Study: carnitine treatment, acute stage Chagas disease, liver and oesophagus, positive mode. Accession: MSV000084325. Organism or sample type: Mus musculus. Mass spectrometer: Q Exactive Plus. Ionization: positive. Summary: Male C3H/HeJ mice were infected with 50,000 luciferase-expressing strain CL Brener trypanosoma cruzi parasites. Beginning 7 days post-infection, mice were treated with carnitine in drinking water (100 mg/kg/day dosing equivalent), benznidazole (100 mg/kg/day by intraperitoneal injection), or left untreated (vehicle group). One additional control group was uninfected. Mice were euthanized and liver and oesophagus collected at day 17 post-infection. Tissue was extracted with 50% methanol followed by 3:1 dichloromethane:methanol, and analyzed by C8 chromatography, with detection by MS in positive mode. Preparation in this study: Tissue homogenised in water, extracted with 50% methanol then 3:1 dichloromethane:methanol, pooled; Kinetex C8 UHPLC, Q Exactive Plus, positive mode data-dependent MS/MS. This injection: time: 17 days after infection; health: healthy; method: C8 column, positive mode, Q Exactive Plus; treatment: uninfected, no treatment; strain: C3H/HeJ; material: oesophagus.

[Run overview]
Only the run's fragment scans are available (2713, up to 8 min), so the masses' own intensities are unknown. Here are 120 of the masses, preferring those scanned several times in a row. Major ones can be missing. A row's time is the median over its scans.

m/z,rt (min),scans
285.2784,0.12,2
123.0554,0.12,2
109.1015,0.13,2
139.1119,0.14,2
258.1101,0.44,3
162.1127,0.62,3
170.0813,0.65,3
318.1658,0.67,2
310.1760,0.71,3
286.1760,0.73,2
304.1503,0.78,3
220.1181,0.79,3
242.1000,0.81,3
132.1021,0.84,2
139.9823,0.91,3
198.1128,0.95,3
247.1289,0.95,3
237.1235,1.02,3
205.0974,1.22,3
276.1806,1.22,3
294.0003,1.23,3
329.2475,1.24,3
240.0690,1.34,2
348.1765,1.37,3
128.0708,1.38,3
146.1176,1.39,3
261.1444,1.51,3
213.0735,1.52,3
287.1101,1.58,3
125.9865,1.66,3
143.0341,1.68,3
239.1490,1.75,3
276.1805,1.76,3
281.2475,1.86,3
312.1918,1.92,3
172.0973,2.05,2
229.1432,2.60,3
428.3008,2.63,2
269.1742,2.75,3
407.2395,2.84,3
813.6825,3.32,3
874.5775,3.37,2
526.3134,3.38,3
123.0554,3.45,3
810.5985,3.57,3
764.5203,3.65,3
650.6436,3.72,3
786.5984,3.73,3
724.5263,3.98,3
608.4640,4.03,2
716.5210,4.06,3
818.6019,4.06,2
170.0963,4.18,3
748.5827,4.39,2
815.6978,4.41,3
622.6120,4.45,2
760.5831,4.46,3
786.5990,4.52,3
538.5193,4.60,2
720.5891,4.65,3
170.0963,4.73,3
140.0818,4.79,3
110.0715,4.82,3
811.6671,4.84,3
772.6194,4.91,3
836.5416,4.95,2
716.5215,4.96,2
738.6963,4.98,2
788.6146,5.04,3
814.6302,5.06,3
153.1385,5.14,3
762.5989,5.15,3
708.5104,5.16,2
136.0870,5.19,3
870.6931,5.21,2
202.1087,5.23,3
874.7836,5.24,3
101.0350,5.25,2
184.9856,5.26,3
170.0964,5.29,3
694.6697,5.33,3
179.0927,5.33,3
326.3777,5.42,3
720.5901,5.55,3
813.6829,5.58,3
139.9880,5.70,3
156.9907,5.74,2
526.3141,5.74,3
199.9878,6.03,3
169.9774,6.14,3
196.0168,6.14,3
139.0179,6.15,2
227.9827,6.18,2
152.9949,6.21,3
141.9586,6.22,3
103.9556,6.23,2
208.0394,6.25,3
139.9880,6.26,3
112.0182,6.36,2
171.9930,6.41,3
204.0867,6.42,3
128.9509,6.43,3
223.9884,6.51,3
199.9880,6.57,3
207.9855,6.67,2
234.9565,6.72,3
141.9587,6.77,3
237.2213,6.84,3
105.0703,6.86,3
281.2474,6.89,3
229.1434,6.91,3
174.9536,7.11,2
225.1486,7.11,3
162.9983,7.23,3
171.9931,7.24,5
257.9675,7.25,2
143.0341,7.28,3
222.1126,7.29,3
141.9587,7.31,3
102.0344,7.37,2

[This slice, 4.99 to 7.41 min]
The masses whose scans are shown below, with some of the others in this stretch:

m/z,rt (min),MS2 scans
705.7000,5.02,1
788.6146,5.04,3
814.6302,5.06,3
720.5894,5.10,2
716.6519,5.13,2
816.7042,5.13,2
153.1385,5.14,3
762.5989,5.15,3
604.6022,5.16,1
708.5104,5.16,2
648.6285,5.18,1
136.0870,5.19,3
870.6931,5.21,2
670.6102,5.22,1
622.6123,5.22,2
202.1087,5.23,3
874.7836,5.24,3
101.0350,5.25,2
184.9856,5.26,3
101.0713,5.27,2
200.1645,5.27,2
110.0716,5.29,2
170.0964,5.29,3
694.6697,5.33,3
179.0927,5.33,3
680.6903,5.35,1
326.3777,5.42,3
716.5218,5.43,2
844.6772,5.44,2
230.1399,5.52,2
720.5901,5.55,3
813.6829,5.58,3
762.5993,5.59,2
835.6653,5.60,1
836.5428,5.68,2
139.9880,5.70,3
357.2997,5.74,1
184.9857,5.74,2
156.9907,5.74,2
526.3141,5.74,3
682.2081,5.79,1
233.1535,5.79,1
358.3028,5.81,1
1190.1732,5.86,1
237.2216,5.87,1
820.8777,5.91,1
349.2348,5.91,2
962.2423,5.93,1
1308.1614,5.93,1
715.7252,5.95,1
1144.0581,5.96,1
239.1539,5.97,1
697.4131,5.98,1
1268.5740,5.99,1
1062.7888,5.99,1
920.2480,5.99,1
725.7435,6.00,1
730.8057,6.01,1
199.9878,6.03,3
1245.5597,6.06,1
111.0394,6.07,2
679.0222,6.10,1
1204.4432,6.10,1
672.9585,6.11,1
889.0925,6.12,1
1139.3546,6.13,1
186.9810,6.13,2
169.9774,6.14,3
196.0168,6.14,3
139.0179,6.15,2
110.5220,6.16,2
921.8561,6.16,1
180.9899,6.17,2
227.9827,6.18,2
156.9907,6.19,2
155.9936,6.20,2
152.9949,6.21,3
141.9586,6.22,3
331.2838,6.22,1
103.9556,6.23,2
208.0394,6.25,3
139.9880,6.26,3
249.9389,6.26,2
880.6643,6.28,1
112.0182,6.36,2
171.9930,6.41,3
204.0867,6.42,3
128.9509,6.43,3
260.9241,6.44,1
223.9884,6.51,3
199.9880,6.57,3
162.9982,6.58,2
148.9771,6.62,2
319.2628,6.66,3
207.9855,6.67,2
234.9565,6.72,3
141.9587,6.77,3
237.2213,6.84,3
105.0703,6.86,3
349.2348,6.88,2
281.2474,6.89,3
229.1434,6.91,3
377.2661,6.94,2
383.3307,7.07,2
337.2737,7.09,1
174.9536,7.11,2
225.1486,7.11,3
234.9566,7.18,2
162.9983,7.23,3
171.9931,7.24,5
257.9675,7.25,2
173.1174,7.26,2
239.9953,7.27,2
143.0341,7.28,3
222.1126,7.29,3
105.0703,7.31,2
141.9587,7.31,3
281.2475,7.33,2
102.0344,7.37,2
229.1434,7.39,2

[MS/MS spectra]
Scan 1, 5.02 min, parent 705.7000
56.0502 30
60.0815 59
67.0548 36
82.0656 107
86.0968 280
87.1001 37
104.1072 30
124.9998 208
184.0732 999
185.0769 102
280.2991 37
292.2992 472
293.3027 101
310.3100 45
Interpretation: Low-mass fragments fit 86.0968 C5H12N+, 82.0656 C5H8N+, 60.0815 C3H10N+.

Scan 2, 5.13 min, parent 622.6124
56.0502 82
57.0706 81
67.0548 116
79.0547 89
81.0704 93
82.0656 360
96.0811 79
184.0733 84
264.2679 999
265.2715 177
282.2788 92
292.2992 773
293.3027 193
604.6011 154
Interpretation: ceramide; Cer 40:1;O2; C40H79NO3; [M+H]+.
Peak assignments: m/z 56.0502 C3H6N+; m/z 57.0706 C4H9+; m/z 67.0548 C5H7+; m/z 79.0547 C6H7+; m/z 81.0704 C6H9+; m/z 82.0656 C5H8N+; m/z 96.0811 C6H10N+; m/z 264.2679 C18H34N+; m/z 282.2788 C18H36NO+; m/z 292.2992 C20H38N+; m/z 604.6011 C40H78NO2+ (H2O lost)

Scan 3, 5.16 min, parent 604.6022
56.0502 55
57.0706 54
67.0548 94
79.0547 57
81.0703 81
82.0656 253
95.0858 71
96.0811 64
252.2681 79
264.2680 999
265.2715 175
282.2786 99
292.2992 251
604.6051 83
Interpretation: Comes out with scan 2, and together they fit one molecule, C40H79NO3, as [M+H]+ there and [M+H-H2O]+ here. That would make the ion C40H78NO2+.
Peak assignments: m/z 56.0502 C3H6N+; m/z 57.0706 C4H9+; m/z 67.0548 C5H7+; m/z 79.0547 C6H7+; m/z 81.0703 C6H9+; m/z 82.0656 C5H8N+; m/z 95.0858 C7H11+; m/z 96.0811 C6H10N+; m/z 252.2681 C17H34N+; m/z 264.2680 C18H34N+; m/z 282.2786 C18H36NO+; m/z 292.2992 C20H38N+; m/z 604.6051 C40H78NO2+ precursor

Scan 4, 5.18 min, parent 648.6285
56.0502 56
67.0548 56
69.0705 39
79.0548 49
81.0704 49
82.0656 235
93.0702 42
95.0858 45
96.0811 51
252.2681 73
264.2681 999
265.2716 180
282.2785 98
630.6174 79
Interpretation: [M+H]+ of Cer 18:1;O2/24:1, C42H81NO3 (rule-based lipid annotation). Double-bond positions are not determined.
Peak assignments: m/z 56.0502 C3H6N+; m/z 67.0548 C5H7+; m/z 79.0548 C6H7+; m/z 81.0704 C6H9+; m/z 82.0656 C5H8N+; m/z 93.0702 C7H9+; m/z 95.0858 C7H11+; m/z 96.0811 C6H10N+; m/z 252.2681 C17H34N+; m/z 264.2681 C18H34N+; m/z 282.2785 C18H36NO+; m/z 630.6174 C42H80NO2+ (H2O lost)

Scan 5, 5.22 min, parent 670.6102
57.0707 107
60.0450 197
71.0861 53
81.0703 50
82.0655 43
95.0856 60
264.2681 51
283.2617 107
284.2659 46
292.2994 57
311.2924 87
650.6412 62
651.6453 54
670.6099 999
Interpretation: Elutes with scan 4, and the two masses fit one molecule, C42H81NO3, as [M+H]+ there and [M+Na]+ here. [M+Na]+ of Cer 42:2;O2, C42H81NO3. This ion alone may not settle the call. (p = 0.92).
Peak assignments: m/z 57.0707 C4H9+; m/z 60.0450 C2H6NO+; m/z 71.0861 C5H11+; m/z 81.0703 C6H9+; m/z 82.0655 C5H8N+; m/z 95.0856 C7H11+; m/z 670.6099 C42H81NNaO3+ precursor

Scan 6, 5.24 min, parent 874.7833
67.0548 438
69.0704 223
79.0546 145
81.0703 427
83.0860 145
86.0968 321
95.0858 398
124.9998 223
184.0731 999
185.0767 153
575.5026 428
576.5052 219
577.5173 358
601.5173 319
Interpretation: Formula only (level 4): ion C55H104NO6+; adduct uncertain.
Peak assignments: m/z 67.0548 C5H7+; m/z 69.0704 C5H9+; m/z 79.0546 C6H7+; m/z 81.0703 C6H9+; m/z 83.0860 C6H11+; m/z 86.0968 C5H12N+; m/z 95.0858 C7H11+; m/z 575.5026 C37H67O4+

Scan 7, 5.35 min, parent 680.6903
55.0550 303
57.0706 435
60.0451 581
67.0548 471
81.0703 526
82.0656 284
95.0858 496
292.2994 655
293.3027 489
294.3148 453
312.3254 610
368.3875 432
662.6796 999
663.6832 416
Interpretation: Likely formula C44H89NO3 ([M+H]+, ion C44H90NO3+). (p = 0.98).
Peak assignments: m/z 55.0550 C4H7+; m/z 57.0706 C4H9+; m/z 60.0451 C2H6NO+; m/z 67.0548 C5H7+; m/z 81.0703 C6H9+; m/z 82.0656 C5H8N+; m/z 95.0858 C7H11+; m/z 292.2994 C20H38N+; m/z 294.3148 C20H40N+; m/z 312.3254 C20H42NO+; m/z 662.6796 C44H88NO2+ (H2O lost)

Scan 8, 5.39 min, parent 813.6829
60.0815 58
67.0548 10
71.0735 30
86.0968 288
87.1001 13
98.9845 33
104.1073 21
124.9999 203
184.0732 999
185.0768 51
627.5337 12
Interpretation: [M+H]+ of SM 42:2;O2, C47H93N2O6P (rule-based lipid annotation). Sum composition; the individual chains are not resolved.
Peak assignments: m/z 60.0815 C3H10N+; m/z 86.0968 C5H12N+; m/z 124.9999 C2H6O4P+; m/z 184.0732 C5H15NO4P+

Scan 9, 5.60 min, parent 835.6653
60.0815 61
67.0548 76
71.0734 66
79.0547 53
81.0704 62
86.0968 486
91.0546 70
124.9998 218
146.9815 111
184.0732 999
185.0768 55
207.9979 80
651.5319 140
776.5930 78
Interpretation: This mass peaks at the same time as that of scan 8, and the two masses fit one molecule, C47H93N2O6P, as [M+H]+ there and [M+Na]+ here. That would make the ion C47H93N2NaO6P+.
Peak assignments: m/z 60.0815 C3H10N+; m/z 67.0548 C5H7+; m/z 79.0547 C6H7+; m/z 81.0704 C6H9+; m/z 86.0968 C5H12N+; m/z 91.0546 C7H7+; m/z 146.9815 C2H5NaO4P+; m/z 207.9979 C3H8NNaO6P+; m/z 776.5930 C44H84NNaO6P+ (C3H9N lost)

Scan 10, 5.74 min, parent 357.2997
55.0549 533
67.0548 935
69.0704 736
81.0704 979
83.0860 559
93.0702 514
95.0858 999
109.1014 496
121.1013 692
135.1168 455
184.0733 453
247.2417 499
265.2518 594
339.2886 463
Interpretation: [M+H]+ of MG 18:1, C21H40O4; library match, given at the level the spectrum supports. Double-bond position and branching are not determined.
Peak assignments: m/z 55.0549 C4H7+; m/z 67.0548 C5H7+; m/z 69.0704 C5H9+; m/z 81.0704 C6H9+; m/z 83.0860 C6H11+; m/z 93.0702 C7H9+; m/z 95.0858 C7H11+; m/z 109.1014 C8H13+; m/z 121.1013 C9H13+; m/z 135.1168 C10H15+; m/z 247.2417 C18H31+; m/z 339.2886 C21H39O3+ (H2O lost)

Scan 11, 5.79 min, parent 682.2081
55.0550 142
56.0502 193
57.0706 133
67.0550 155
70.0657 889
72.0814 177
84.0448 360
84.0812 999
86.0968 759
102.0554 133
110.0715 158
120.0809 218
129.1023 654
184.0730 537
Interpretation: Low-mass fragments fit 120.0809 C8H10N+, 110.0715 C5H8N3+, 102.0554 C4H8NO2+, 86.0968 C5H12N+, 84.0812 C5H10N+, 84.0448 C4H6NO+, 72.0814 C4H10N+, 70.0657 C4H8N+, 67.0550 C5H7+, 57.0706 C4H9+, 56.0502 C3H6N+, 55.0550 C4H7+.

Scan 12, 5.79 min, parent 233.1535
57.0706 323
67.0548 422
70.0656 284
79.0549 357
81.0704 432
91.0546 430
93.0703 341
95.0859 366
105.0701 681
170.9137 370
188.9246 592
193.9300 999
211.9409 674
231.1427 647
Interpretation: Low-mass fragments fit 105.0701 C8H9+, 95.0859 C7H11+, 93.0703 C7H9+, 91.0546 C7H7+, 81.0704 C6H9+, 79.0549 C6H7+, 70.0656 C4H8N+, 67.0548 C5H7+, 57.0706 C4H9+.

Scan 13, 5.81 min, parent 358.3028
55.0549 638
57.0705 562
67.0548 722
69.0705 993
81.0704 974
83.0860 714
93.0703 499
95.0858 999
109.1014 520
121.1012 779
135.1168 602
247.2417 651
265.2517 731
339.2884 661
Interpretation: Low-mass fragments fit 135.1168 C10H15+, 121.1012 C9H13+, 109.1014 C8H13+, 95.0858 C7H11+, 93.0703 C7H9+, 83.0860 C6H11+, 81.0704 C6H9+, 69.0705 C5H9+, 67.0548 C5H7+, 57.0705 C4H9+, 55.0549 C4H7+.

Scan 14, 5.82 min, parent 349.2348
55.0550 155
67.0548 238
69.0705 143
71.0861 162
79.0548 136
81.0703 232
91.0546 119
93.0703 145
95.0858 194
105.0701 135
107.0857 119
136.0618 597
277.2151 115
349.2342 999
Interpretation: Low-mass fragments fit 107.0857 C8H11+, 105.0701 C8H9+, 95.0858 C7H11+, 93.0703 C7H9+, 91.0546 C7H7+, 81.0703 C6H9+, 79.0548 C6H7+, 71.0861 C5H11+, 69.0705 C5H9+, 67.0548 C5H7+, 55.0550 C4H7+.

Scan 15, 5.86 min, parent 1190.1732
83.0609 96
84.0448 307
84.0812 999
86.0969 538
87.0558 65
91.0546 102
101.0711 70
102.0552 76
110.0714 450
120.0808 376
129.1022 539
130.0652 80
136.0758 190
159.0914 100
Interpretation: Low-mass fragments fit 159.0914 C10H11N2+, 130.0652 C9H8N+, 120.0808 C8H10N+, 110.0714 C5H8N3+, 102.0552 C4H8NO2+, 101.0711 C4H9N2O+, 91.0546 C7H7+, 87.0558 C3H7N2O+, 86.0969 C5H12N+, 84.0812 C5H10N+, 84.0448 C4H6NO+, 83.0609 C4H7N2+.

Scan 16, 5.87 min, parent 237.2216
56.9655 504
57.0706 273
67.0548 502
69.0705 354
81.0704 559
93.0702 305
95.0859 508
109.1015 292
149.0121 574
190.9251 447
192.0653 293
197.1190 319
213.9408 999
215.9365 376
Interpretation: Low-mass fragments fit 109.1015 C8H13+, 95.0859 C7H11+, 93.0702 C7H9+, 81.0704 C6H9+, 69.0705 C5H9+, 67.0548 C5H7+, 57.0706 C4H9+.

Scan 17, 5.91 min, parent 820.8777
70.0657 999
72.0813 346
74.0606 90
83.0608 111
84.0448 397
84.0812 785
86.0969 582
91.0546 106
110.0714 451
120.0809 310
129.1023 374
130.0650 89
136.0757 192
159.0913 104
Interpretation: Low-mass fragments fit 159.0913 C10H11N2+, 130.0650 C9H8N+, 120.0809 C8H10N+, 110.0714 C5H8N3+, 91.0546 C7H7+, 86.0969 C5H12N+, 84.0812 C5H10N+, 84.0448 C4H6NO+, 83.0608 C4H7N2+, 74.0606 C3H8NO+, 72.0813 C4H10N+, 70.0657 C4H8N+.

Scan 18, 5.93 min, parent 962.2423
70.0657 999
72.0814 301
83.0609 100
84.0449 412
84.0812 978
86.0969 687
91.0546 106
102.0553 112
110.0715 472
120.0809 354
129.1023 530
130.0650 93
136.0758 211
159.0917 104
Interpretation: Low-mass fragments fit 159.0917 C10H11N2+, 130.0650 C9H8N+, 120.0809 C8H10N+, 110.0715 C5H8N3+, 102.0553 C4H8NO2+, 91.0546 C7H7+, 86.0969 C5H12N+, 84.0812 C5H10N+, 84.0449 C4H6NO+, 83.0609 C4H7N2+, 72.0814 C4H10N+, 70.0657 C4H8N+.

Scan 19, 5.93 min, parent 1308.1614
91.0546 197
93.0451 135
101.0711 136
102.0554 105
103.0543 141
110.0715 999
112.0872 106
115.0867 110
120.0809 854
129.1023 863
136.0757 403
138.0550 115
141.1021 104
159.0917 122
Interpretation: Low-mass fragments fit 159.0917 C10H11N2+, 120.0809 C8H10N+, 115.0867 C5H11N2O+, 112.0872 C5H10N3+, 110.0715 C5H8N3+, 103.0543 C8H7+, 102.0554 C4H8NO2+, 101.0711 C4H9N2O+, 93.0451 C5H5N2+, 91.0546 C7H7+.

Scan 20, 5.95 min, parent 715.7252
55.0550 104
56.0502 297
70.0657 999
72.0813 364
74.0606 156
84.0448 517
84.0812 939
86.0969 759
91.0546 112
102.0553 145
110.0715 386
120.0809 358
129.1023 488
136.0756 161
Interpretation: Low-mass fragments fit 120.0809 C8H10N+, 110.0715 C5H8N3+, 102.0553 C4H8NO2+, 91.0546 C7H7+, 86.0969 C5H12N+, 84.0812 C5H10N+, 84.0448 C4H6NO+, 74.0606 C3H8NO+, 72.0813 C4H10N+, 70.0657 C4H8N+, 56.0502 C3H6N+, 55.0550 C4H7+.

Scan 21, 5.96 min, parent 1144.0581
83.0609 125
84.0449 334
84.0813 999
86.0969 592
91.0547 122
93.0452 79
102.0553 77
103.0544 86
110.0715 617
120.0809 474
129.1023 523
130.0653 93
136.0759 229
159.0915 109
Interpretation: Low-mass fragments fit 159.0915 C10H11N2+, 130.0653 C9H8N+, 120.0809 C8H10N+, 110.0715 C5H8N3+, 103.0544 C8H7+, 102.0553 C4H8NO2+, 93.0452 C5H5N2+, 91.0547 C7H7+, 86.0969 C5H12N+, 84.0813 C5H10N+, 84.0449 C4H6NO+, 83.0609 C4H7N2+.

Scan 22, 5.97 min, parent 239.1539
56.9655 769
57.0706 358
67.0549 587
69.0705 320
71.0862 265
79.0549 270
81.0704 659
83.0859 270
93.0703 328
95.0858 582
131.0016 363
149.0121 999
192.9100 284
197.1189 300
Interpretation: Low-mass fragments fit 95.0858 C7H11+, 93.0703 C7H9+, 83.0859 C6H11+, 81.0704 C6H9+, 79.0549 C6H7+, 71.0862 C5H11+, 69.0705 C5H9+, 67.0549 C5H7+, 57.0706 C4H9+.

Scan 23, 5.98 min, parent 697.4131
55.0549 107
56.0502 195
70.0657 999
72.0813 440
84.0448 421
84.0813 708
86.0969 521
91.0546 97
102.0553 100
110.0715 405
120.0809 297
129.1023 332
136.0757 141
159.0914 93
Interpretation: Low-mass fragments fit 159.0914 C10H11N2+, 120.0809 C8H10N+, 110.0715 C5H8N3+, 102.0553 C4H8NO2+, 91.0546 C7H7+, 86.0969 C5H12N+, 84.0813 C5H10N+, 84.0448 C4H6NO+, 72.0813 C4H10N+, 70.0657 C4H8N+, 56.0502 C3H6N+, 55.0549 C4H7+.

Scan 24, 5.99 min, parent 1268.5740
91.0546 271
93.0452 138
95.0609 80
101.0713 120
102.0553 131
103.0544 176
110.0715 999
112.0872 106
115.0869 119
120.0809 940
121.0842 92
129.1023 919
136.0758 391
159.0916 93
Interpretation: Low-mass fragments fit 159.0916 C10H11N2+, 120.0809 C8H10N+, 115.0869 C5H11N2O+, 112.0872 C5H10N3+, 110.0715 C5H8N3+, 103.0544 C8H7+, 102.0553 C4H8NO2+, 101.0713 C4H9N2O+, 95.0609 C5H7N2+, 93.0452 C5H5N2+, 91.0546 C7H7+.

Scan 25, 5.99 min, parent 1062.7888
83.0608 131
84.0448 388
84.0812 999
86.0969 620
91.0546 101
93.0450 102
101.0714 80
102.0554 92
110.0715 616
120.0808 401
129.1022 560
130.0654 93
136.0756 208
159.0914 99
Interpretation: Low-mass fragments fit 159.0914 C10H11N2+, 130.0654 C9H8N+, 120.0808 C8H10N+, 110.0715 C5H8N3+, 102.0554 C4H8NO2+, 101.0714 C4H9N2O+, 93.0450 C5H5N2+, 91.0546 C7H7+, 86.0969 C5H12N+, 84.0812 C5H10N+, 84.0448 C4H6NO+, 83.0608 C4H7N2+.

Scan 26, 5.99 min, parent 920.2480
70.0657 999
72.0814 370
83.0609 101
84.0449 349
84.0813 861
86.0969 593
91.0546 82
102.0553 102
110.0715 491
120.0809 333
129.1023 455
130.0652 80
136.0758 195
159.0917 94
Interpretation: Low-mass fragments fit 159.0917 C10H11N2+, 130.0652 C9H8N+, 120.0809 C8H10N+, 110.0715 C5H8N3+, 102.0553 C4H8NO2+, 91.0546 C7H7+, 86.0969 C5H12N+, 84.0813 C5H10N+, 84.0449 C4H6NO+, 83.0609 C4H7N2+, 72.0814 C4H10N+, 70.0657 C4H8N+.

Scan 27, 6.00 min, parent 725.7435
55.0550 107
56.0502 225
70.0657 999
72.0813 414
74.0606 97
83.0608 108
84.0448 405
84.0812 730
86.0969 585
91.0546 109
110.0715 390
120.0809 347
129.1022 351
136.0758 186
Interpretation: Low-mass fragments fit 120.0809 C8H10N+, 110.0715 C5H8N3+, 91.0546 C7H7+, 86.0969 C5H12N+, 84.0812 C5H10N+, 84.0448 C4H6NO+, 83.0608 C4H7N2+, 74.0606 C3H8NO+, 72.0813 C4H10N+, 70.0657 C4H8N+, 56.0502 C3H6N+, 55.0550 C4H7+.

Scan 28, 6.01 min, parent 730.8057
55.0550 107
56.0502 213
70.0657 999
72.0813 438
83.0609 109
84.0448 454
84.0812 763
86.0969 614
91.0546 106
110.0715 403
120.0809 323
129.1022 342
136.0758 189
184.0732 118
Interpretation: Low-mass fragments fit 120.0809 C8H10N+, 110.0715 C5H8N3+, 91.0546 C7H7+, 86.0969 C5H12N+, 84.0812 C5H10N+, 84.0448 C4H6NO+, 83.0609 C4H7N2+, 72.0813 C4H10N+, 70.0657 C4H8N+, 56.0502 C3H6N+, 55.0550 C4H7+.

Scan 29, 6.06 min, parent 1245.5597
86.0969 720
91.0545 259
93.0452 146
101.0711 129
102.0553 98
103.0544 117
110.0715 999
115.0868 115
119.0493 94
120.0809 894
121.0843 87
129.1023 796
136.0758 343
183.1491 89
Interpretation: Low-mass fragments fit 120.0809 C8H10N+, 115.0868 C5H11N2O+, 110.0715 C5H8N3+, 103.0544 C8H7+, 102.0553 C4H8NO2+, 101.0711 C4H9N2O+, 93.0452 C5H5N2+, 91.0545 C7H7+, 86.0969 C5H12N+.

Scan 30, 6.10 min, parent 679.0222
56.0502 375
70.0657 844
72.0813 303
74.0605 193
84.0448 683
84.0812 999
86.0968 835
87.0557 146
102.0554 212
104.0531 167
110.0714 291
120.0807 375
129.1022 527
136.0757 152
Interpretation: Low-mass fragments fit 120.0807 C8H10N+, 110.0714 C5H8N3+, 102.0554 C4H8NO2+, 87.0557 C3H7N2O+, 86.0968 C5H12N+, 84.0812 C5H10N+, 84.0448 C4H6NO+, 74.0605 C3H8NO+, 72.0813 C4H10N+, 70.0657 C4H8N+, 56.0502 C3H6N+.

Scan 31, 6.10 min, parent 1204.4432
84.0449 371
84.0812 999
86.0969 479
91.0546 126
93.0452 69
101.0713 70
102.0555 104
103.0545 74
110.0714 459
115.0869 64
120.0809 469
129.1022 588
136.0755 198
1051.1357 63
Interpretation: Low-mass fragments fit 120.0809 C8H10N+, 115.0869 C5H11N2O+, 110.0714 C5H8N3+, 103.0545 C8H7+, 102.0555 C4H8NO2+, 101.0713 C4H9N2O+, 93.0452 C5H5N2+, 91.0546 C7H7+, 86.0969 C5H12N+, 84.0812 C5H10N+, 84.0449 C4H6NO+.

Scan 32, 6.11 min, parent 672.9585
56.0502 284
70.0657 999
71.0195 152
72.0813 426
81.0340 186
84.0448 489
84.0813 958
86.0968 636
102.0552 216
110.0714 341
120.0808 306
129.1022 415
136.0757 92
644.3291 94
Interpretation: Low-mass fragments fit 120.0808 C8H10N+, 110.0714 C5H8N3+, 102.0552 C4H8NO2+, 86.0968 C5H12N+, 84.0813 C5H10N+, 84.0448 C4H6NO+, 81.0340 C5H5O+, 72.0813 C4H10N+, 70.0657 C4H8N+, 56.0502 C3H6N+.

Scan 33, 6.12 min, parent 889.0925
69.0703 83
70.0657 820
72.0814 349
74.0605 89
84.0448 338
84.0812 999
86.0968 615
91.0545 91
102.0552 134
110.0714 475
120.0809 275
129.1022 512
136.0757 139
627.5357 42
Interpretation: Low-mass fragments fit 120.0809 C8H10N+, 110.0714 C5H8N3+, 102.0552 C4H8NO2+, 91.0545 C7H7+, 86.0968 C5H12N+, 84.0812 C5H10N+, 84.0448 C4H6NO+, 74.0605 C3H8NO+, 72.0814 C4H10N+, 70.0657 C4H8N+, 69.0703 C5H9+.

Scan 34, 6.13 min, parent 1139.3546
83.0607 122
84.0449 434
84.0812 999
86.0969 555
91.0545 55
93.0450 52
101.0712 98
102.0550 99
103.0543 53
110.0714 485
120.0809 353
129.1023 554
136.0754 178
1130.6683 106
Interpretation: Low-mass fragments fit 120.0809 C8H10N+, 110.0714 C5H8N3+, 103.0543 C8H7+, 102.0550 C4H8NO2+, 101.0712 C4H9N2O+, 93.0450 C5H5N2+, 91.0545 C7H7+, 86.0969 C5H12N+, 84.0812 C5H10N+, 84.0449 C4H6NO+, 83.0607 C4H7N2+.

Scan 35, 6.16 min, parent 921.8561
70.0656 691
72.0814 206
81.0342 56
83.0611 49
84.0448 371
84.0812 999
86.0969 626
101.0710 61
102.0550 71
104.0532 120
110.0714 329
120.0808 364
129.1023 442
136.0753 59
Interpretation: Low-mass fragments fit 120.0808 C8H10N+, 110.0714 C5H8N3+, 102.0550 C4H8NO2+, 101.0710 C4H9N2O+, 86.0969 C5H12N+, 84.0812 C5H10N+, 84.0448 C4H6NO+, 81.0342 C5H5O+, 72.0814 C4H10N+, 70.0656 C4H8N+.

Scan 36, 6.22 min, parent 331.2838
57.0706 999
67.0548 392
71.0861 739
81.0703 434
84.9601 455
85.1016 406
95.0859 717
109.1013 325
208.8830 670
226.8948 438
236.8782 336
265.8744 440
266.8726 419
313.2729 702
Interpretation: A weak lead: MG 16:0, C19H38O4, [M+H]+.

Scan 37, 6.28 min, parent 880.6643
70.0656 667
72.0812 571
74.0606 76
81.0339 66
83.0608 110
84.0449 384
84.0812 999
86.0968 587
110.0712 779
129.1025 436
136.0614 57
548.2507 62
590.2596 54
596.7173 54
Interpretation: Low-mass fragments fit 129.1025 C6H13N2O+, 110.0712 C5H8N3+, 86.0968 C5H12N+, 84.0812 C5H10N+, 84.0449 C4H6NO+, 83.0608 C4H7N2+, 81.0339 C5H5O+, 74.0606 C3H8NO+, 72.0812 C4H10N+, 70.0656 C4H8N+.

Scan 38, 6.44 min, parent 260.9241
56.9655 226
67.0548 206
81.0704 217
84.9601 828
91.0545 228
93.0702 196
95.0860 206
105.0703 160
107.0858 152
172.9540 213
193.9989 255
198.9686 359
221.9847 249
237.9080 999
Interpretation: Not annotated.

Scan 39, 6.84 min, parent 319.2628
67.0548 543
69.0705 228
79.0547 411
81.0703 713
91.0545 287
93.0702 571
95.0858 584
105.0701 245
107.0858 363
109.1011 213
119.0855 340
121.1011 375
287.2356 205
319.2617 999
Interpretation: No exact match. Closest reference: FA 18:3;O ([M+H-H2O]+ 277.2162), shifted by +42.0470 (+C3H6). 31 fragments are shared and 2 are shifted. That gives C21H35O2+. Suggests C3H6 more (longer chain). The scaffold is a hypothesis.
Peak assignments: m/z 67.0548 C5H7+; m/z 69.0705 C5H9+; m/z 79.0547 C6H7+; m/z 81.0703 C6H9+; m/z 91.0545 C7H7+; m/z 93.0702 C7H9+; m/z 95.0858 C7H11+; m/z 105.0701 C8H9+; m/z 107.0858 C8H11+; m/z 109.1011 C8H13+; m/z 119.0855 C9H11+; m/z 121.1011 C9H13+ (C12H22O2 lost); m/z 319.2617 C21H35O2+ precursor

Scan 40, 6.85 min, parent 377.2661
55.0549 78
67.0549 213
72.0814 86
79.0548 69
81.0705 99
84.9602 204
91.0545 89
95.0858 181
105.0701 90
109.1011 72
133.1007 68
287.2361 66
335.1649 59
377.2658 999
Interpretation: Probably MG 18:2, C21H38O4, as [M+Na]+. This ion alone may not settle the call. (p = 0.76).
Peak assignments: m/z 55.0549 C4H7+; m/z 67.0549 C5H7+; m/z 79.0548 C6H7+; m/z 81.0705 C6H9+; m/z 91.0545 C7H7+; m/z 95.0858 C7H11+; m/z 105.0701 C8H9+; m/z 109.1011 C8H13+; m/z 133.1007 C10H13+; m/z 287.2361 C18H32NaO+ (C3H6O3 lost); m/z 377.2658 C21H38NaO4+ precursor

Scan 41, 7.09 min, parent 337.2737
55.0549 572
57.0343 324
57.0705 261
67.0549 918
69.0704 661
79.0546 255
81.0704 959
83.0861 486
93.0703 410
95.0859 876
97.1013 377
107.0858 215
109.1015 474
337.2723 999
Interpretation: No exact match. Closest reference: MG 18:1 ([M+H-H2O]+ 339.2894), shifted by -2.0157 (-H2). (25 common, 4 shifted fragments) That gives C21H37O3+. The link is tentative.
Peak assignments: m/z 55.0549 C4H7+; m/z 57.0343 C3H5O+; m/z 57.0705 C4H9+; m/z 67.0549 C5H7+; m/z 69.0704 C5H9+; m/z 79.0546 C6H7+; m/z 81.0704 C6H9+; m/z 83.0861 C6H11+; m/z 93.0703 C7H9+; m/z 95.0859 C7H11+; m/z 97.1013 C7H13+; m/z 107.0858 C8H11+; m/z 109.1015 C8H13+; m/z 337.2723 C21H37O3+ precursor

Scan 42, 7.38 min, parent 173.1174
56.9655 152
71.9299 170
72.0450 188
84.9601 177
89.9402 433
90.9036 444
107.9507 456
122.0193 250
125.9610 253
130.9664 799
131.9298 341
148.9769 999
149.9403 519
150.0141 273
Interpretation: Best ion formula, uncertain: C9H17O3+. The call may need more than this one scan. Much of the strong signal is not assigned to this ion.

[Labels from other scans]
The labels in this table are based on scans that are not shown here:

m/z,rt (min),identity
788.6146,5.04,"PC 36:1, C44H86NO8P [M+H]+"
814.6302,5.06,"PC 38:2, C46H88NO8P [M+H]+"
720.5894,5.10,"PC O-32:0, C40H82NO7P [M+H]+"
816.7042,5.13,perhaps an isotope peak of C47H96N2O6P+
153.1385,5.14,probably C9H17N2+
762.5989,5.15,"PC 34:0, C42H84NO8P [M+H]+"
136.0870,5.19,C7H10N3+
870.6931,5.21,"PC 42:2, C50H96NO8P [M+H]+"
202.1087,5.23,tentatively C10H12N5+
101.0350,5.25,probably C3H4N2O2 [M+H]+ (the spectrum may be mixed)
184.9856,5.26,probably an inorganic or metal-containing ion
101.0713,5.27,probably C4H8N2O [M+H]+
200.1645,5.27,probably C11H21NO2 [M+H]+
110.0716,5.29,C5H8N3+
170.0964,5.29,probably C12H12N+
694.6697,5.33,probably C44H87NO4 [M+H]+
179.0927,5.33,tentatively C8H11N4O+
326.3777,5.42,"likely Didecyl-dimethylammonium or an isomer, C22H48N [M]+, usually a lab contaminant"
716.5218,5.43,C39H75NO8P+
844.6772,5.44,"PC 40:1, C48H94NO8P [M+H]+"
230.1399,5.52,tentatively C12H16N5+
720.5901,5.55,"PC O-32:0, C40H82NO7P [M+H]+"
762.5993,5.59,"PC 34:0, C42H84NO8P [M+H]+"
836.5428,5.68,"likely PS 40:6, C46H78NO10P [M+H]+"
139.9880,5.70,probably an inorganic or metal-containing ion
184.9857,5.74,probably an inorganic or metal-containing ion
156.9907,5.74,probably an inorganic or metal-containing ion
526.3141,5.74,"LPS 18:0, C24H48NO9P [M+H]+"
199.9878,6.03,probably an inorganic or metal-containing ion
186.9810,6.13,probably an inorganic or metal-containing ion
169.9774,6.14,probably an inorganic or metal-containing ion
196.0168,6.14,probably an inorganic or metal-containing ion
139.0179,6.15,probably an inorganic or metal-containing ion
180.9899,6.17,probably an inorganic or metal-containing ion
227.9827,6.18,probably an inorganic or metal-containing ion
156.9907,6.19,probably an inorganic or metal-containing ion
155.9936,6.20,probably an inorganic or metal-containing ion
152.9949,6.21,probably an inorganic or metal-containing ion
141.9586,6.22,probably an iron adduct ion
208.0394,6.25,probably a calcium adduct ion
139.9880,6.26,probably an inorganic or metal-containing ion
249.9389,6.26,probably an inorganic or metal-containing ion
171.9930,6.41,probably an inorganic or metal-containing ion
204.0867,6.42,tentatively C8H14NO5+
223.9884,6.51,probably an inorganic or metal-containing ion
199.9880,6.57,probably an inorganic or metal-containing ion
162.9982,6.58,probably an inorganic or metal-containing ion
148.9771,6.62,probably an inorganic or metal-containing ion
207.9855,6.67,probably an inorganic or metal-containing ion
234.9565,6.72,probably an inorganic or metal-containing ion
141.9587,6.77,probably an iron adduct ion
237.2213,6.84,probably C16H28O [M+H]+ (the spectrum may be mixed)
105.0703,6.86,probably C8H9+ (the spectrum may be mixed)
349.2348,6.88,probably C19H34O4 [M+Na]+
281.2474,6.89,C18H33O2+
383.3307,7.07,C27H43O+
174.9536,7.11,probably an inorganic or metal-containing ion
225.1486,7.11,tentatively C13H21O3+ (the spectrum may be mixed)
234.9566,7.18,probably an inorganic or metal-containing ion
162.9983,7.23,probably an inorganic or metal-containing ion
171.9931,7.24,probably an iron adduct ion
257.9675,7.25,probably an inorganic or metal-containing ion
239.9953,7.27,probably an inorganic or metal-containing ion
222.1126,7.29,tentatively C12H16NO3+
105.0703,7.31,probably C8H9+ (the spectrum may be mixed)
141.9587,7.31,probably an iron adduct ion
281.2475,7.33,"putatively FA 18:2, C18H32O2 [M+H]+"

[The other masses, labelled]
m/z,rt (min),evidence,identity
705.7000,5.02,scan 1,no label
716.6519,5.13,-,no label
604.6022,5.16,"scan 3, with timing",probably [M+H-H2O]+ of the molecule that gives 622.6123 (Cer 40:1;O2)
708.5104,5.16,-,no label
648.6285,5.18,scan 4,"Cer 18:1;O2/24:1, C42H81NO3 [M+H]+"
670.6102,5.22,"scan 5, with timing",probably [M+Na]+ of the molecule that gives 648.6285 (Cer 18:1;O2/24:1)
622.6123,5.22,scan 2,"Cer 40:1;O2, C40H79NO3 [M+H]+"
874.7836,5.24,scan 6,C55H104NO6+
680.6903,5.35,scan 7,probably C44H89NO3 [M+H]+
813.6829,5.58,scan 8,"SM 42:2;O2, C47H93N2O6P [M+H]+"
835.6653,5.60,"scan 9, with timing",probably [M+Na]+ of the molecule that gives 813.6829 (SM 42:2;O2)
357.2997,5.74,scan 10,"putatively MG 18:1, C21H40O4 [M+H]+"
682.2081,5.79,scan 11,no label
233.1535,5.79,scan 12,no label
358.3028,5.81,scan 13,no label
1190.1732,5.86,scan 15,no label
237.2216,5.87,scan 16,no label
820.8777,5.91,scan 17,no label
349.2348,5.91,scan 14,no label
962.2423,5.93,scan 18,no label
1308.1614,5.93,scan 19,no label
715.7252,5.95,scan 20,no label
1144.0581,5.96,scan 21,no label
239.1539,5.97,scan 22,no label
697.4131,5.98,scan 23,no label
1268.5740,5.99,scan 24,no label
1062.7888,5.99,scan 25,no label
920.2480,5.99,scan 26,no label
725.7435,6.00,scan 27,no label
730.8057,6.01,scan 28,no label
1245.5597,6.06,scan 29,no label
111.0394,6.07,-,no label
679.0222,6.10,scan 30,no label
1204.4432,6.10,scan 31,no label
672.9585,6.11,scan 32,no label
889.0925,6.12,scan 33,no label
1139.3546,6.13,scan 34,no label
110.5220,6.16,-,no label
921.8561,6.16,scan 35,no label
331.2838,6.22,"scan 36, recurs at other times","tentatively MG 16:0, C19H38O4 [M+H]+ (perhaps background, or a peak's tail)"
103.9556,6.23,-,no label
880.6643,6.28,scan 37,no label
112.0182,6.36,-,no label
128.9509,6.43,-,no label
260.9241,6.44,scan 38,no label
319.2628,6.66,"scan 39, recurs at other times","C21H35O2+ (perhaps background, or a peak's tail)"
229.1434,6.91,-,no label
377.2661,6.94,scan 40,"likely MG 18:2, C21H38O4 [M+Na]+"
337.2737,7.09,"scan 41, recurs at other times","C21H37O3+ (perhaps background, or a peak's tail)"
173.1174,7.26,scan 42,tentatively C9H17O3+ (the spectrum may be mixed)
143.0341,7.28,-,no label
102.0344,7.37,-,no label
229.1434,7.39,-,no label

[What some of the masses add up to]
- At 5.18 min, 2 masses probably come from one molecule, Cer 18:1;O2/24:1 (C42H81NO3): 648.6285 [M+H]+ and 670.6102 [M+Na]+.
- At 5.22 min, 2 masses probably come from one molecule, Cer 40:1;O2 (C40H79NO3): 622.6123 [M+H]+ and 604.6022 [M+H-H2O]+.
- At 5.58 min, 2 masses probably come from one molecule, SM 42:2;O2 (C47H93N2O6P): 813.6829 [M+H]+ and 835.6653 [M+Na]+.